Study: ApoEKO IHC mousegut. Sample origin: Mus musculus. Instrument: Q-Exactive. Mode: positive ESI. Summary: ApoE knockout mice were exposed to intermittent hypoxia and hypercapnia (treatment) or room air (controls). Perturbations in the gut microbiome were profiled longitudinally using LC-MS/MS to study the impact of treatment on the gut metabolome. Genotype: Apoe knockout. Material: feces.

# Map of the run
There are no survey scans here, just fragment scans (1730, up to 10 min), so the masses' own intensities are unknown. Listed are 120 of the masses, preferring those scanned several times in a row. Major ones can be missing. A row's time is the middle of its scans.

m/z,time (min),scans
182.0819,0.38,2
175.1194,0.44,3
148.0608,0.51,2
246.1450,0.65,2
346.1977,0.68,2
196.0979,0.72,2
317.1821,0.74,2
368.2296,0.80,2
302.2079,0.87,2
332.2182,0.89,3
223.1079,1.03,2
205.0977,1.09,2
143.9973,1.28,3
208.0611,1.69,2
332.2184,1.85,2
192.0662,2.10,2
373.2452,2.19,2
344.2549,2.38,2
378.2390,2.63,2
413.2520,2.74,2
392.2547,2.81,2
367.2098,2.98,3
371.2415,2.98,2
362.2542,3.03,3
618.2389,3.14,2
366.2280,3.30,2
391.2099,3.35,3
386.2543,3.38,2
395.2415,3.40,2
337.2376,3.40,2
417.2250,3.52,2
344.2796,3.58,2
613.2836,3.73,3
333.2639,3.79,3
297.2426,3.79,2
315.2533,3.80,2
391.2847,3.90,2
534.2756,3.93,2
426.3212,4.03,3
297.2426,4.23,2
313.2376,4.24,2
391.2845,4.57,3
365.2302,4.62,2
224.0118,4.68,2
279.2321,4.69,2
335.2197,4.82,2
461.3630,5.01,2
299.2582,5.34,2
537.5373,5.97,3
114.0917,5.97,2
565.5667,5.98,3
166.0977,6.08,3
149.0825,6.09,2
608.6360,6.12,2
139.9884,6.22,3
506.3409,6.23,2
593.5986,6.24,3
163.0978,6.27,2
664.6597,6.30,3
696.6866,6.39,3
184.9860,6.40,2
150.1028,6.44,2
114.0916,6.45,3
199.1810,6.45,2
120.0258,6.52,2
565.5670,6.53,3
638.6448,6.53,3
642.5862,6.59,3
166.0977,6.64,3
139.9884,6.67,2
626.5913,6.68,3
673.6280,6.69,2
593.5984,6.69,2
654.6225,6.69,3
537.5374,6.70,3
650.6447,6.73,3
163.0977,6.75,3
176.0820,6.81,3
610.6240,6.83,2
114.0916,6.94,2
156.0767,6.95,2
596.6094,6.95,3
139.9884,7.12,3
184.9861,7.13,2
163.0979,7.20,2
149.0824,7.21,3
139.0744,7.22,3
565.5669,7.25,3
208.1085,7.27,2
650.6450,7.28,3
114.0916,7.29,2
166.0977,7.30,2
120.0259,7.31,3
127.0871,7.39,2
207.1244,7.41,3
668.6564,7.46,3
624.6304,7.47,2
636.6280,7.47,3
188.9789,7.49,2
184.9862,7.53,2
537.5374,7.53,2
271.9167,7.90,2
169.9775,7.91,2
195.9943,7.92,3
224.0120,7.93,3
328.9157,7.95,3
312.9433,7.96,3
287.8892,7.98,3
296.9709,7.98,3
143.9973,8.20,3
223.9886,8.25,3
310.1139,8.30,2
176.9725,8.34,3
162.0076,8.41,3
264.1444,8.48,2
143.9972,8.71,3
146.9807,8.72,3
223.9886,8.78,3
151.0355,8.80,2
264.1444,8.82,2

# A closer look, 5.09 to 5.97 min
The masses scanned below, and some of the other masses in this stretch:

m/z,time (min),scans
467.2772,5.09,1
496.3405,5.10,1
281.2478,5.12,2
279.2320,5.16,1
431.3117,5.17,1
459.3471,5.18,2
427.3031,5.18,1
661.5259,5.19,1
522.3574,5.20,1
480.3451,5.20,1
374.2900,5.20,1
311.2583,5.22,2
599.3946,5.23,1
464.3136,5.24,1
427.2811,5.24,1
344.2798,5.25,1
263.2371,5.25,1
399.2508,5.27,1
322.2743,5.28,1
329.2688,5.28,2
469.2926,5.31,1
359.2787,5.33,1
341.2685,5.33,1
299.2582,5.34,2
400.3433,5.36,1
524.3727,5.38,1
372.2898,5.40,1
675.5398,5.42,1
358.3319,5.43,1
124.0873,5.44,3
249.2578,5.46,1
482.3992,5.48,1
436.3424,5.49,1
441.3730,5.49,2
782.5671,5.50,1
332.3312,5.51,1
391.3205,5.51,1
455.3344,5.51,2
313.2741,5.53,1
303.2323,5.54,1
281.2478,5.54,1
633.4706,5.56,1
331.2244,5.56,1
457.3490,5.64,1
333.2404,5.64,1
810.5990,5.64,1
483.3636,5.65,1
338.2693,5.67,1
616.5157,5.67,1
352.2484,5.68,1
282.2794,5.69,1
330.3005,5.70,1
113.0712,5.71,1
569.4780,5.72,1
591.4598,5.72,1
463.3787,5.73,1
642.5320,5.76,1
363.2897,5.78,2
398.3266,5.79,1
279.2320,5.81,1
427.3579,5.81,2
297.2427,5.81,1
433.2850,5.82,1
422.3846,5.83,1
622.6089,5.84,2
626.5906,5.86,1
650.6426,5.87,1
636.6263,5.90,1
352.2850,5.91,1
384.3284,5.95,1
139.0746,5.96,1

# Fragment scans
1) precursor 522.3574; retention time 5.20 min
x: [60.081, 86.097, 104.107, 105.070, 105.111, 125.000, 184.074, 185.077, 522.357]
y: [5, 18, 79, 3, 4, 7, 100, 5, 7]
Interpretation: [M+H]+ of LPC 18:1, C26H52NO7P (rule-based lipid annotation). The chain is known only by its carbons and double bonds.
Peak assignments:
  522.357: C26H53NO7P+ (precursor)
  184.074: C5H15NO4P+
  125.000: C2H6O4P+
  104.107: C5H14NO+
  86.097: C5H12N+
  60.081: C3H10N+

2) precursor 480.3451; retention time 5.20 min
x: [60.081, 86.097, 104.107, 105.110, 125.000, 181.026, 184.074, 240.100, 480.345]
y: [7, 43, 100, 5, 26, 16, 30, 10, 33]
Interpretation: Composition C24H51NO6P+; not identified further. Confidence 1.00. Likely class: Glycerophospholipids.
Peak assignments:
  480.345: C24H51NO6P+ (precursor)
  240.100: C8H19NO5P+
  184.074: C5H15NO4P+
  181.026: C5H10O5P+
  125.000: C2H6O4P+
  104.107: C5H14NO+
  86.097: C5H12N+
  60.081: C3H10N+

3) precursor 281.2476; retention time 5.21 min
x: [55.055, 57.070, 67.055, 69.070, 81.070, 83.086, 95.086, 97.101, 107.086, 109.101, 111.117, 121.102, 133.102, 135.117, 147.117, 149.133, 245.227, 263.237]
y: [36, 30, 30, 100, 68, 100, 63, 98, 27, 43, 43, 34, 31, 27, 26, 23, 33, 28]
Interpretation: Composition C18H33O2+; not identified further. Confidence 1.00. Likely class: Fatty Acyls.
Peak assignments:
  263.237: C18H31O+
  245.227: C18H29+
  149.133: C11H17+
  147.117: C11H15+
  135.117: C10H15+
  133.102: C10H13+
  121.102: C9H13+
  111.117: C8H15+
  109.101: C8H13+
  107.086: C8H11+
  97.101: C7H13+
  95.086: C7H11+
  83.086: C6H11+
  81.070: C6H9+
  69.070: C5H9+
  67.055: C5H7+
  57.070: C4H9+
  55.055: C4H7+

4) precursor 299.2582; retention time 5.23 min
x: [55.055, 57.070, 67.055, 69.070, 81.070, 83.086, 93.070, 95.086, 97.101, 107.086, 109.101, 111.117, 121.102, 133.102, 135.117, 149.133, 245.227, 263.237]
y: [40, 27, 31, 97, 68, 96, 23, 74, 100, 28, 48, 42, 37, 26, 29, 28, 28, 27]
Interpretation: Composition C18H35O3+; not identified further. Confidence 1.00.
Peak assignments:
  263.237: C18H31O+
  245.227: C18H29+
  149.133: C11H17+
  135.117: C10H15+
  133.102: C10H13+
  121.102: C9H13+
  111.117: C8H15+
  109.101: C8H13+
  107.086: C8H11+
  97.101: C7H13+
  95.086: C7H11+
  93.070: C7H9+
  83.086: C6H11+
  81.070: C6H9+
  69.070: C5H9+
  67.055: C5H7+
  57.070: C4H9+
  55.055: C4H7+

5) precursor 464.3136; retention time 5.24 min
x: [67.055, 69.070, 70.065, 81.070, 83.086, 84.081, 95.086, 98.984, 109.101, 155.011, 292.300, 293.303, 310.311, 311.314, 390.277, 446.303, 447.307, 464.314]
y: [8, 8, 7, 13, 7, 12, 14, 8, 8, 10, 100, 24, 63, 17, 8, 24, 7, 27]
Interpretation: C23H47NO6P+; most likely C23H46NO6P as [M+H]+. No structure assigned. Confidence 0.97. Likely class: Glycerophospholipids.
Peak assignments:
  464.314: C23H47NO6P+ (precursor)
  446.303: C23H45NO5P+
  390.277: C20H41NO4P+
  310.311: C20H40NO+
  292.300: C20H38N+
  155.011: C3H8O5P+
  109.101: C8H13+
  98.984: H4O4P+
  95.086: C7H11+
  84.081: C5H10N+
  83.086: C6H11+
  81.070: C6H9+
  70.065: C4H8N+
  69.070: C5H9+
  67.055: C5H7+
Ranked candidates for C23H46NO6P [M+H]+:
  CCCCCC=CCC=CCCCCCCCCNCCOP(=O)(O)OCC(O)CO (in silico): 13%
  none of these: 87%

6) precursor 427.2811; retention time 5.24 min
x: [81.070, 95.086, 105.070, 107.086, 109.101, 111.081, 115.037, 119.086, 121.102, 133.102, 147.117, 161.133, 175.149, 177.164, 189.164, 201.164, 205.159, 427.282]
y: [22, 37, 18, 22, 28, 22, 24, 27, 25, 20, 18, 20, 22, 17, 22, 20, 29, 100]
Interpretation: Likely methyl (3alpha)-3-hydroxy-12-oxocholan-24-oate, COC(=O)CCC(C)C1CCC2C3CCC4CC(O)CCC4(C)C3CC(=O)C12C or a close isomer (C25H40O4, [M+Na]+). Confidence 0.90. Likely class: Steroids and steroid derivatives. This ion alone may not settle the call.
Peak assignments:
  427.282: C25H40NaO4+ (precursor)
  205.159: C14H21O+
  201.164: C15H21+
  189.164: C14H21+
  177.164: C13H21+
  175.149: C13H19+
  161.133: C12H17+
  147.117: C11H15+
  133.102: C10H13+
  121.102: C9H13+
  119.086: C9H11+
  115.037: C3H8NaO3+
  111.081: C7H11O+
  109.101: C8H13+
  107.086: C8H11+
  105.070: C8H9+
  95.086: C7H11+
  81.070: C6H9+

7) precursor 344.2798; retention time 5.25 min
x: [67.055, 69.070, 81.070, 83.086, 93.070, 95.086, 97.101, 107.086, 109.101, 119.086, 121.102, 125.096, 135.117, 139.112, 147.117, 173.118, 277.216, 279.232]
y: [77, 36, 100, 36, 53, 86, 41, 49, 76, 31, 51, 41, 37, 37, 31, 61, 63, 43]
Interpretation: Composition C19H38NO4+; not identified further. Confidence 1.00. Likely class: Fatty Acyls.
Peak assignments:
  279.232: C18H31O2+
  277.216: C18H29O2+
  173.118: C9H17O3+
  147.117: C11H15+
  139.112: C9H15O+
  135.117: C10H15+
  125.096: C8H13O+
  121.102: C9H13+
  119.086: C9H11+
  109.101: C8H13+
  107.086: C8H11+
  97.101: C7H13+
  95.086: C7H11+
  93.070: C7H9+
  83.086: C6H11+
  81.070: C6H9+
  69.070: C5H9+
  67.055: C5H7+

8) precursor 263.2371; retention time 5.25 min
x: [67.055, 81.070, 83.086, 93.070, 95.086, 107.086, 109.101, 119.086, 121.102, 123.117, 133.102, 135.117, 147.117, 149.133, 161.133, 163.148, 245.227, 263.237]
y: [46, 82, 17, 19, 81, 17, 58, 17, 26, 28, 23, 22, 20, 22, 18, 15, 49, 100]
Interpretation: Composition C18H31O+; not identified further. Confidence 1.00. Likely class: Fatty Acyls.
Peak assignments:
  263.237: C18H31O+ (precursor)
  245.227: C18H29+
  163.148: C12H19+
  161.133: C12H17+
  149.133: C11H17+
  147.117: C11H15+
  135.117: C10H15+
  133.102: C10H13+
  123.117: C9H15+
  121.102: C9H13+
  119.086: C9H11+
  109.101: C8H13+
  107.086: C8H11+
  95.086: C7H11+
  93.070: C7H9+
  83.086: C6H11+
  81.070: C6H9+
  67.055: C5H7+

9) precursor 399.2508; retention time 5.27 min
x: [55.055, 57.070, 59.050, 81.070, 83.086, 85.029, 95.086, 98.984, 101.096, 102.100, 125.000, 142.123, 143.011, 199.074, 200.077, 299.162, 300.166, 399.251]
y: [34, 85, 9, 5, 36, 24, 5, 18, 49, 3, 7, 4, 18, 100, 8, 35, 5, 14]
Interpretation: Tri(butoxyethyl)phosphate, CCCCOCCOP(=O)(OCCOCCCC)OCCOCCCC; C18H39O7P, [M+H]+. No standard was run. Confidence 0.95. Likely class: Organic phosphoric acids and derivatives.
Peak assignments:
  399.251: C18H40O7P+ (precursor)
  299.162: C12H28O6P+
  199.074: C6H16O5P+
  143.011: C2H8O5P+
  125.000: C2H6O4P+
  101.096: C6H13O+
  98.984: H4O4P+
  95.086: C7H11+
  85.029: C4H5O2+
  83.086: C6H11+
  81.070: C6H9+
  59.050: C3H7O+
  57.070: C4H9+
  55.055: C4H7+
Ranked candidates for C18H39O7P [M+H]+:
  Tri(butoxyethyl)phosphate, CCCCOCCOP(=O)(OCCOCCCC)OCCOCCCC: 95%
  none of these: 5%

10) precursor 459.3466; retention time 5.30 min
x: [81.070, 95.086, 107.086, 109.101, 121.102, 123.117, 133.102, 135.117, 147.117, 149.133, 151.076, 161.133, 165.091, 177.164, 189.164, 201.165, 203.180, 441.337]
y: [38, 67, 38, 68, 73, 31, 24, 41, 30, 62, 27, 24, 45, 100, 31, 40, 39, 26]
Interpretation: C29H47O4+; most likely C29H46O4 as [M+H]+. No structure assigned. Confidence 0.95. Likely class: Prenol lipids.
Peak assignments:
  441.337: C29H45O3+
  203.180: C15H23+
  201.165: C15H21+
  189.164: C14H21+
  177.164: C13H21+
  165.091: C10H13O2+
  161.133: C12H17+
  151.076: C9H11O2+
  149.133: C11H17+
  147.117: C11H15+
  135.117: C10H15+
  133.102: C10H13+
  123.117: C9H15+
  121.102: C9H13+
  109.101: C8H13+
  107.086: C8H11+
  95.086: C7H11+
  81.070: C6H9+

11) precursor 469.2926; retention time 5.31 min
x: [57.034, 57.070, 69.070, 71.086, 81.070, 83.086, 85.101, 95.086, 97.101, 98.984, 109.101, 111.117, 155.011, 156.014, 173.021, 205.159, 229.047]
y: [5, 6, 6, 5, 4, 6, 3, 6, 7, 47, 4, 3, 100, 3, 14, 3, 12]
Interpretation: [M+H]+ of LPG O-16:1, C22H45O8P. Confidence 0.91.
Peak assignments:
  229.047: C6H14O7P+
  173.021: C3H10O6P+
  155.011: C3H8O5P+
  98.984: H4O4P+
  97.101: C7H13+
  95.086: C7H11+
  83.086: C6H11+
  81.070: C6H9+
  71.086: C5H11+
  69.070: C5H9+
  57.070: C4H9+
  57.034: C3H5O+

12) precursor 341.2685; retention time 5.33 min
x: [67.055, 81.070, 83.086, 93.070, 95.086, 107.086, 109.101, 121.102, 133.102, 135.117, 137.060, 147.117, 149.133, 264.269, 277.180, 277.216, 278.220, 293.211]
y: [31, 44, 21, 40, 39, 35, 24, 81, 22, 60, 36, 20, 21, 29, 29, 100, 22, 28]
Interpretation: C20H37O4+; most likely C20H36O4 as [M+H]+. No structure assigned. Confidence 0.84. Likely class: Fatty Acyls.
Peak assignments:
  293.211: C18H29O3+
  277.216: C18H29O2+
  149.133: C11H17+
  147.117: C11H15+
  137.060: C8H9O2+
  135.117: C10H15+
  133.102: C10H13+
  121.102: C9H13+
  109.101: C8H13+
  107.086: C8H11+
  95.086: C7H11+
  93.070: C7H9+
  83.086: C6H11+
  81.070: C6H9+
  67.055: C5H7+
Ranked candidates for C20H36O4 [M+H]+:
  dimethyl (E)-octadec-9-enedioate, COC(=O)CCCCCCCC=CCCCCCCCC(=O)OC: 43%
  none of these: 57%

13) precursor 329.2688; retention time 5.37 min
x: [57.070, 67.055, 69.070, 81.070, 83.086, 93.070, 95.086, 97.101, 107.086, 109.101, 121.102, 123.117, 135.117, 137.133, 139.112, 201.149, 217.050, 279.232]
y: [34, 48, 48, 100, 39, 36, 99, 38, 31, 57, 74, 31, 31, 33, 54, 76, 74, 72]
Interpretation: C19H37O4+; most likely C19H36O4 as [M+H]+. No structure assigned. Confidence 0.85.
Peak assignments:
  279.232: C18H31O2+
  201.149: C11H21O3+
  139.112: C9H15O+
  137.133: C10H17+
  135.117: C10H15+
  123.117: C9H15+
  121.102: C9H13+
  109.101: C8H13+
  107.086: C8H11+
  97.101: C7H13+
  95.086: C7H11+
  93.070: C7H9+
  83.086: C6H11+
  81.070: C6H9+
  69.070: C5H9+
  67.055: C5H7+
  57.070: C4H9+

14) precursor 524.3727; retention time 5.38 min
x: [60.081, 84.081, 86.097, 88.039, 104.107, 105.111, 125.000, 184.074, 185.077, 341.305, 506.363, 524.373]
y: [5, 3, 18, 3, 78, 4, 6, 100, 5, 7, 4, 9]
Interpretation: [M+H]+ of LPC 18:0, C26H54NO7P (rule-based lipid annotation). The spectrum gives chain length, not branching or attachment site.
Peak assignments:
  524.373: C26H55NO7P+ (precursor)
  341.305: C21H41O3+
  184.074: C5H15NO4P+
  125.000: C2H6O4P+
  104.107: C5H14NO+
  86.097: C5H12N+
  60.081: C3H10N+

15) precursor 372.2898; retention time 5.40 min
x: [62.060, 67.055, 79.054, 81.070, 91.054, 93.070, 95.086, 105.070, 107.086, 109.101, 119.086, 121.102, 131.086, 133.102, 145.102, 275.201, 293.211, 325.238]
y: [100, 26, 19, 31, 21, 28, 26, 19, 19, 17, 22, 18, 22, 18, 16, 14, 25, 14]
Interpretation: [M+H]+ of NAE 22:6, C24H37NO2 (rule-based lipid annotation).
Peak assignments:
  275.201: C18H27O2+
  145.102: C11H13+
  133.102: C10H13+
  131.086: C10H11+
  121.102: C9H13+
  119.086: C9H11+
  109.101: C8H13+
  107.086: C8H11+
  105.070: C8H9+
  95.086: C7H11+
  93.070: C7H9+
  91.054: C7H7+
  81.070: C6H9+
  79.054: C6H7+
  67.055: C5H7+
  62.060: C2H8NO+

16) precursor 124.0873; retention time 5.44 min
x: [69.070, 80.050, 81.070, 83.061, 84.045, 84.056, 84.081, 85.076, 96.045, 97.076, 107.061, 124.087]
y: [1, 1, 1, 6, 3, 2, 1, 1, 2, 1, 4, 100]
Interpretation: Composition C6H10N3+; not identified further. Confidence 1.00. Likely class: Diazines.
Peak assignments:
  124.087: C6H10N3+ (precursor)
  107.061: C6H7N2+
  97.076: C5H9N2+
  85.076: C4H9N2+
  84.081: C5H10N+
  84.056: C3H6N3+
  83.061: C4H7N2+
  80.050: C5H6N+
  69.070: C5H9+

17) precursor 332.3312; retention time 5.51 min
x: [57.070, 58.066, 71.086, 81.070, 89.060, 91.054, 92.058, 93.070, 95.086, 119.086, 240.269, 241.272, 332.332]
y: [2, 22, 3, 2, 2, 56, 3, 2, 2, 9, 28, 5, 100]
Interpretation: Benzyl-dimethyl-tetradecylammonium, CCCCCCCCCCCCCC[N+](C)(C)Cc1ccccc1 or a close isomer (C23H42N, [M]+). Confidence 0.93. Likely class: Benzene and substituted derivatives.
Peak assignments:
  332.332: C23H42N+ (precursor)
  240.269: C16H34N+
  119.086: C9H11+
  91.054: C7H7+
  81.070: C6H9+
  71.086: C5H11+
  58.066: C3H8N+

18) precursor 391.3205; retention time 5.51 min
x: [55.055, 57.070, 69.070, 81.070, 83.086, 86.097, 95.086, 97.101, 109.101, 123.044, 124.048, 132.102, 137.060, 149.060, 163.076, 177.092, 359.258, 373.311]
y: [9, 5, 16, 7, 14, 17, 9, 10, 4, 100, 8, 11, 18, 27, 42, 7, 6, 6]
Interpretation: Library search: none. No confident formula. Small ions: 132.102 C6H14NO2+, 123.044 C7H7O2+, 97.101 C7H13+, 95.086 C7H11+, 86.097 C5H12N+, 83.086 C6H11+, 81.070 C6H9+, 69.070 C5H9+, 55.055 C4H7+.

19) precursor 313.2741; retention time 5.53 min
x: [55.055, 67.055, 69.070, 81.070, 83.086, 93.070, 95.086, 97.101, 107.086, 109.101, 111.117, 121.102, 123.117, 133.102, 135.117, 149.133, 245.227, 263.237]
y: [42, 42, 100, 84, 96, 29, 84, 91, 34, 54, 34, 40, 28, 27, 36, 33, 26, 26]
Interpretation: Composition C19H37O3+; not identified further. Confidence 1.00. Likely class: Fatty Acyls.
Peak assignments:
  263.237: C18H31O+
  245.227: C18H29+
  149.133: C11H17+
  135.117: C10H15+
  133.102: C10H13+
  123.117: C9H15+
  121.102: C9H13+
  111.117: C8H15+
  109.101: C8H13+
  107.086: C8H11+
  97.101: C7H13+
  95.086: C7H11+
  93.070: C7H9+
  83.086: C6H11+
  81.070: C6H9+
  69.070: C5H9+
  67.055: C5H7+
  55.055: C4H7+

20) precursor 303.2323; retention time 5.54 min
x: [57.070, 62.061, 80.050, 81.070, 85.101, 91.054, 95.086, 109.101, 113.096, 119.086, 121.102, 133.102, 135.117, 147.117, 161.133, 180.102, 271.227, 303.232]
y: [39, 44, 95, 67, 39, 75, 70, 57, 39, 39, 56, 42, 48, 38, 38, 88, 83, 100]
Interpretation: Composition C20H31O2+; not identified further. Confidence 1.00.
Peak assignments:
  303.232: C20H31O2+ (precursor)
  161.133: C12H17+
  147.117: C11H15+
  135.117: C10H15+
  133.102: C10H13+
  121.102: C9H13+
  119.086: C9H11+
  113.096: C7H13O+
  109.101: C8H13+
  95.086: C7H11+
  91.054: C7H7+
  85.101: C6H13+
  81.070: C6H9+
  57.070: C4H9+

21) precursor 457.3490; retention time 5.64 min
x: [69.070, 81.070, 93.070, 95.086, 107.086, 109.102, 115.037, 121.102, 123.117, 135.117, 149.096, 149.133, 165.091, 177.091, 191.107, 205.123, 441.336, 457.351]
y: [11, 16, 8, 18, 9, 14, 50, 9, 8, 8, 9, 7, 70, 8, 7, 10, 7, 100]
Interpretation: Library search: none. No confident formula. Small ions: 149.133 C11H17+, 149.096 C10H13O+, 135.117 C10H15+, 123.117 C9H15+, 121.102 C9H13+, 109.102 C8H13+, 107.086 C8H11+, 95.086 C7H11+, 93.070 C7H9+, 81.070 C6H9+, 69.070 C5H9+.

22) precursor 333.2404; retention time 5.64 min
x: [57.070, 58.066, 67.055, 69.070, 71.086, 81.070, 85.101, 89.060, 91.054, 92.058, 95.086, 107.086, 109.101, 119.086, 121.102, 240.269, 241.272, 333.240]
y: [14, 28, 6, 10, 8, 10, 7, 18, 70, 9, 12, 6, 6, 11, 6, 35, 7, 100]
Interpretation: Ion formula probably C19H34NaO3+. Confidence 0.74.
Peak assignments:
  333.240: C19H34NaO3+ (precursor)
  121.102: C9H13+
  119.086: C9H11+
  109.101: C8H13+
  107.086: C8H11+
  95.086: C7H11+
  91.054: C7H7+
  85.101: C6H13+
  81.070: C6H9+
  71.086: C5H11+
  69.070: C5H9+
  67.055: C5H7+
  57.070: C4H9+

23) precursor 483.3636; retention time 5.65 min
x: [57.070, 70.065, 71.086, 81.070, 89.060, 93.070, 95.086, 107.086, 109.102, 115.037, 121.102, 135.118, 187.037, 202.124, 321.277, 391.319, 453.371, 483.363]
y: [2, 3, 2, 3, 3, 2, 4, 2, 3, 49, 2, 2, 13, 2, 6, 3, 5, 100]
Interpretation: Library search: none. No confident formula. Small ions: 109.102 C8H13+, 95.086 C7H11+, 89.060 C4H9O2+, 81.070 C6H9+, 70.065 C4H8N+.

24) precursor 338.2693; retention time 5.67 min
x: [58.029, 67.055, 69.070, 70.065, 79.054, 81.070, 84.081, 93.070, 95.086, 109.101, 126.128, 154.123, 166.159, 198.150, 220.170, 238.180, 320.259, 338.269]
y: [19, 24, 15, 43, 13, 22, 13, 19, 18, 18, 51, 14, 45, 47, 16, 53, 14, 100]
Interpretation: Composition C20H36NO3+; not identified further. Confidence 0.97.
Peak assignments:
  338.269: C20H36NO3+ (precursor)
  320.259: C20H34NO2+
  238.180: C14H24NO2+
  220.170: C14H22NO+
  198.150: C11H20NO2+
  166.159: C11H20N+
  154.123: C9H16NO+
  126.128: C8H16N+
  109.101: C8H13+
  95.086: C7H11+
  93.070: C7H9+
  84.081: C5H10N+
  81.070: C6H9+
  79.054: C6H7+
  70.065: C4H8N+
  69.070: C5H9+
  67.055: C5H7+
  58.029: C2H4NO+

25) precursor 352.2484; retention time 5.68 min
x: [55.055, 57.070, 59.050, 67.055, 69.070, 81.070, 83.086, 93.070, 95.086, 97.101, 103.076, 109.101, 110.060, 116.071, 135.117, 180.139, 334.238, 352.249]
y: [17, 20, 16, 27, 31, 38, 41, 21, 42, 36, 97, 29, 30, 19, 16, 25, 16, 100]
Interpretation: Composition C20H34NO4+; not identified further. Confidence 0.99.
Peak assignments:
  352.249: C20H34NO4+ (precursor)
  334.238: C20H32NO3+
  180.139: C11H18NO+
  135.117: C10H15+
  116.071: C5H10NO2+
  110.060: C6H8NO+
  109.101: C8H13+
  103.076: C5H11O2+
  97.101: C7H13+
  95.086: C7H11+
  93.070: C7H9+
  83.086: C6H11+
  81.070: C6H9+
  69.070: C5H9+
  67.055: C5H7+
  59.050: C3H7O+
  57.070: C4H9+
  55.055: C4H7+

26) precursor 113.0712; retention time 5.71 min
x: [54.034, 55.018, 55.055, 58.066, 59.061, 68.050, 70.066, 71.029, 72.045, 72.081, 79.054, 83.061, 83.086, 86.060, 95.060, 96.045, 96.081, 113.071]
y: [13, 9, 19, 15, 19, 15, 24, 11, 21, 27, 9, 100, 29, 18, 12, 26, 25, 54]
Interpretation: Composition C5H9N2O+; not identified further. Confidence 1.00.
Peak assignments:
  113.071: C5H9N2O+ (precursor)
  96.045: C5H6NO+
  95.060: C5H7N2+
  86.060: C4H8NO+
  83.061: C4H7N2+
  72.045: C3H6NO+
  70.066: C4H8N+
  68.050: C4H6N+
  59.061: C2H7N2+
  58.066: C3H8N+
  55.055: C4H7+
  55.018: C3H3O+
  54.034: C3H4N+

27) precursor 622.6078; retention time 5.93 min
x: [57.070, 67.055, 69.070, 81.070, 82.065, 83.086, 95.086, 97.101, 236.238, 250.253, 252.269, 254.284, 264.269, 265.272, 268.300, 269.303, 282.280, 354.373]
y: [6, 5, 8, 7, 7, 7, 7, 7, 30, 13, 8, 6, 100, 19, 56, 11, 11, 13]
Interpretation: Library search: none. No confident formula. Small ions: 97.101 C7H13+, 95.086 C7H11+, 83.086 C6H11+, 82.065 C5H8N+, 81.070 C6H9+, 69.070 C5H9+, 67.055 C5H7+, 57.070 C4H9+.

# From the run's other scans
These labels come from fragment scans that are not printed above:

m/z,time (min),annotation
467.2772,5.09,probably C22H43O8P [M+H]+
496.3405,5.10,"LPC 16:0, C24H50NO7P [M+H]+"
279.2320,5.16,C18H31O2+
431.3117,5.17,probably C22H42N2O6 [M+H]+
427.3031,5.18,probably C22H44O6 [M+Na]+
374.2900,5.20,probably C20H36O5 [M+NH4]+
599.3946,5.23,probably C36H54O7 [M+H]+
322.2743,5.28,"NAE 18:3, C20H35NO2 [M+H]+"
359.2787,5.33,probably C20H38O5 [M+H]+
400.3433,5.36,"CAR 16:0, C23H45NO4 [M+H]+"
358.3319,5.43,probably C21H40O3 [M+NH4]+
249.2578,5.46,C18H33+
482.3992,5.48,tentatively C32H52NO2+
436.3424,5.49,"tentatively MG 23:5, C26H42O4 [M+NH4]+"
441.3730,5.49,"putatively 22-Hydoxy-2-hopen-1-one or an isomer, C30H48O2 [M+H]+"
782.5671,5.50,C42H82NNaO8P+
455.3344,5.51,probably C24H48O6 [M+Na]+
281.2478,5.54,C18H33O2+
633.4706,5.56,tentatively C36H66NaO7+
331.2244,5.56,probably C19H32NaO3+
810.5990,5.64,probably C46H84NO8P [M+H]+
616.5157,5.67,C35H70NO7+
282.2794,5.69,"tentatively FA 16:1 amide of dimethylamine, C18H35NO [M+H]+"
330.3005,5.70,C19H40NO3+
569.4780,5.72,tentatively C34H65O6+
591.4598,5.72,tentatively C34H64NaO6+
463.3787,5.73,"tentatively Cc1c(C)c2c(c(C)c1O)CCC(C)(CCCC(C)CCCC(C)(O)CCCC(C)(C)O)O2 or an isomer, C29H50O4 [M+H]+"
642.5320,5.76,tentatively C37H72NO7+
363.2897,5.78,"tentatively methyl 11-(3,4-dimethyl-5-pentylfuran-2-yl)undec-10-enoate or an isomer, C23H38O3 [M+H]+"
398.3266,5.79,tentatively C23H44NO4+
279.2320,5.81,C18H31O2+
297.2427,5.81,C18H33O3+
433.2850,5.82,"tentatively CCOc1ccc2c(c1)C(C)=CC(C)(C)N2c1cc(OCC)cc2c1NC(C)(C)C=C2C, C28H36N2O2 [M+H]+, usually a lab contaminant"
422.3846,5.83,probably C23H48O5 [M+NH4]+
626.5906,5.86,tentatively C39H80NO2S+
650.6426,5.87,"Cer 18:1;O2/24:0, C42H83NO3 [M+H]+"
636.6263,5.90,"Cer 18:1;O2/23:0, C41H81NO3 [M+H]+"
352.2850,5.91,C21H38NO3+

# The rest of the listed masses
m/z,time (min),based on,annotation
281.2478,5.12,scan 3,C18H33O2+
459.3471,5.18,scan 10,probably C29H46O4 [M+H]+
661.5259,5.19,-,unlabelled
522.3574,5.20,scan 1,"LPC 18:1, C26H52NO7P [M+H]+"
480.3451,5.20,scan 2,C24H51NO6P+
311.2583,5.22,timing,probably [M+H-H2O]+ of the molecule that gives 329.2688 (C19H36O4)
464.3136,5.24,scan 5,probably C23H46NO6P [M+H]+
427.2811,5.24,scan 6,"likely methyl (3alpha)-3-hydroxy-12-oxocholan-24-oate or an isomer, C25H40O4 [M+Na]+"
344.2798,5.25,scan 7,C19H38NO4+
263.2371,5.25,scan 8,C18H31O+
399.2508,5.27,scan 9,"Tri(butoxyethyl)phosphate, C18H39O7P [M+H]+, usually a lab contaminant"
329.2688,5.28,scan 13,probably C19H36O4 [M+H]+
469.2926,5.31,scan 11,"LPG O-16:1, C22H45O8P [M+H]+"
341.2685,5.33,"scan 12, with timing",probably [M+H-H2O]+ of the molecule that gives 359.2787 (C20H38O5)
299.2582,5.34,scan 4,C18H35O3+
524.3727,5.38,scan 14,"LPC 18:0, C26H54NO7P [M+H]+"
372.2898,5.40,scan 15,"NAE 22:6, C24H37NO2 [M+H]+"
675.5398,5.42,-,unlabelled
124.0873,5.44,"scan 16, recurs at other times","C6H10N3+ (perhaps background, or a peak's tail)"
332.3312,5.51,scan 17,"Benzyl-dimethyl-tetradecylammonium or an isomer, C23H42N [M]+, usually a lab contaminant"
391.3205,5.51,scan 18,unlabelled
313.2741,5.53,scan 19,C19H37O3+
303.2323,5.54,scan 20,C20H31O2+
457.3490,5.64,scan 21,unlabelled
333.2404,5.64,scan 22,tentatively C19H34NaO3+
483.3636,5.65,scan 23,unlabelled
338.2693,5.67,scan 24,C20H36NO3+
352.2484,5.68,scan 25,C20H34NO4+
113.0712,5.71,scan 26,C5H9N2O+
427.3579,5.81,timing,probably [M+H-2H2O]+ of the molecule that gives 463.3787 (C29H50O4)
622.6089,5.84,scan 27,unlabelled
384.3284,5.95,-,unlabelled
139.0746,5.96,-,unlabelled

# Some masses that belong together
- At 5.28 min, 2 masses probably come from one molecule, C19H36O4: 329.2688 [M+H]+ and 311.2583 [M+H-H2O]+.
- At 5.33 min, 2 masses probably come from one molecule, C20H38O5: 359.2787 [M+H]+ and 341.2685 [M+H-H2O]+.
- At 5.73 min, 2 masses probably come from one molecule, tentatively Cc1c(C)c2c(c(C)c1O)CCC(C)(CCCC(C)CCCC(C)(O)CCCC(C)(C)O)O2 or an isomer (C29H50O4): 463.3787 [M+H]+ and 427.3579 [M+H-2H2O]+.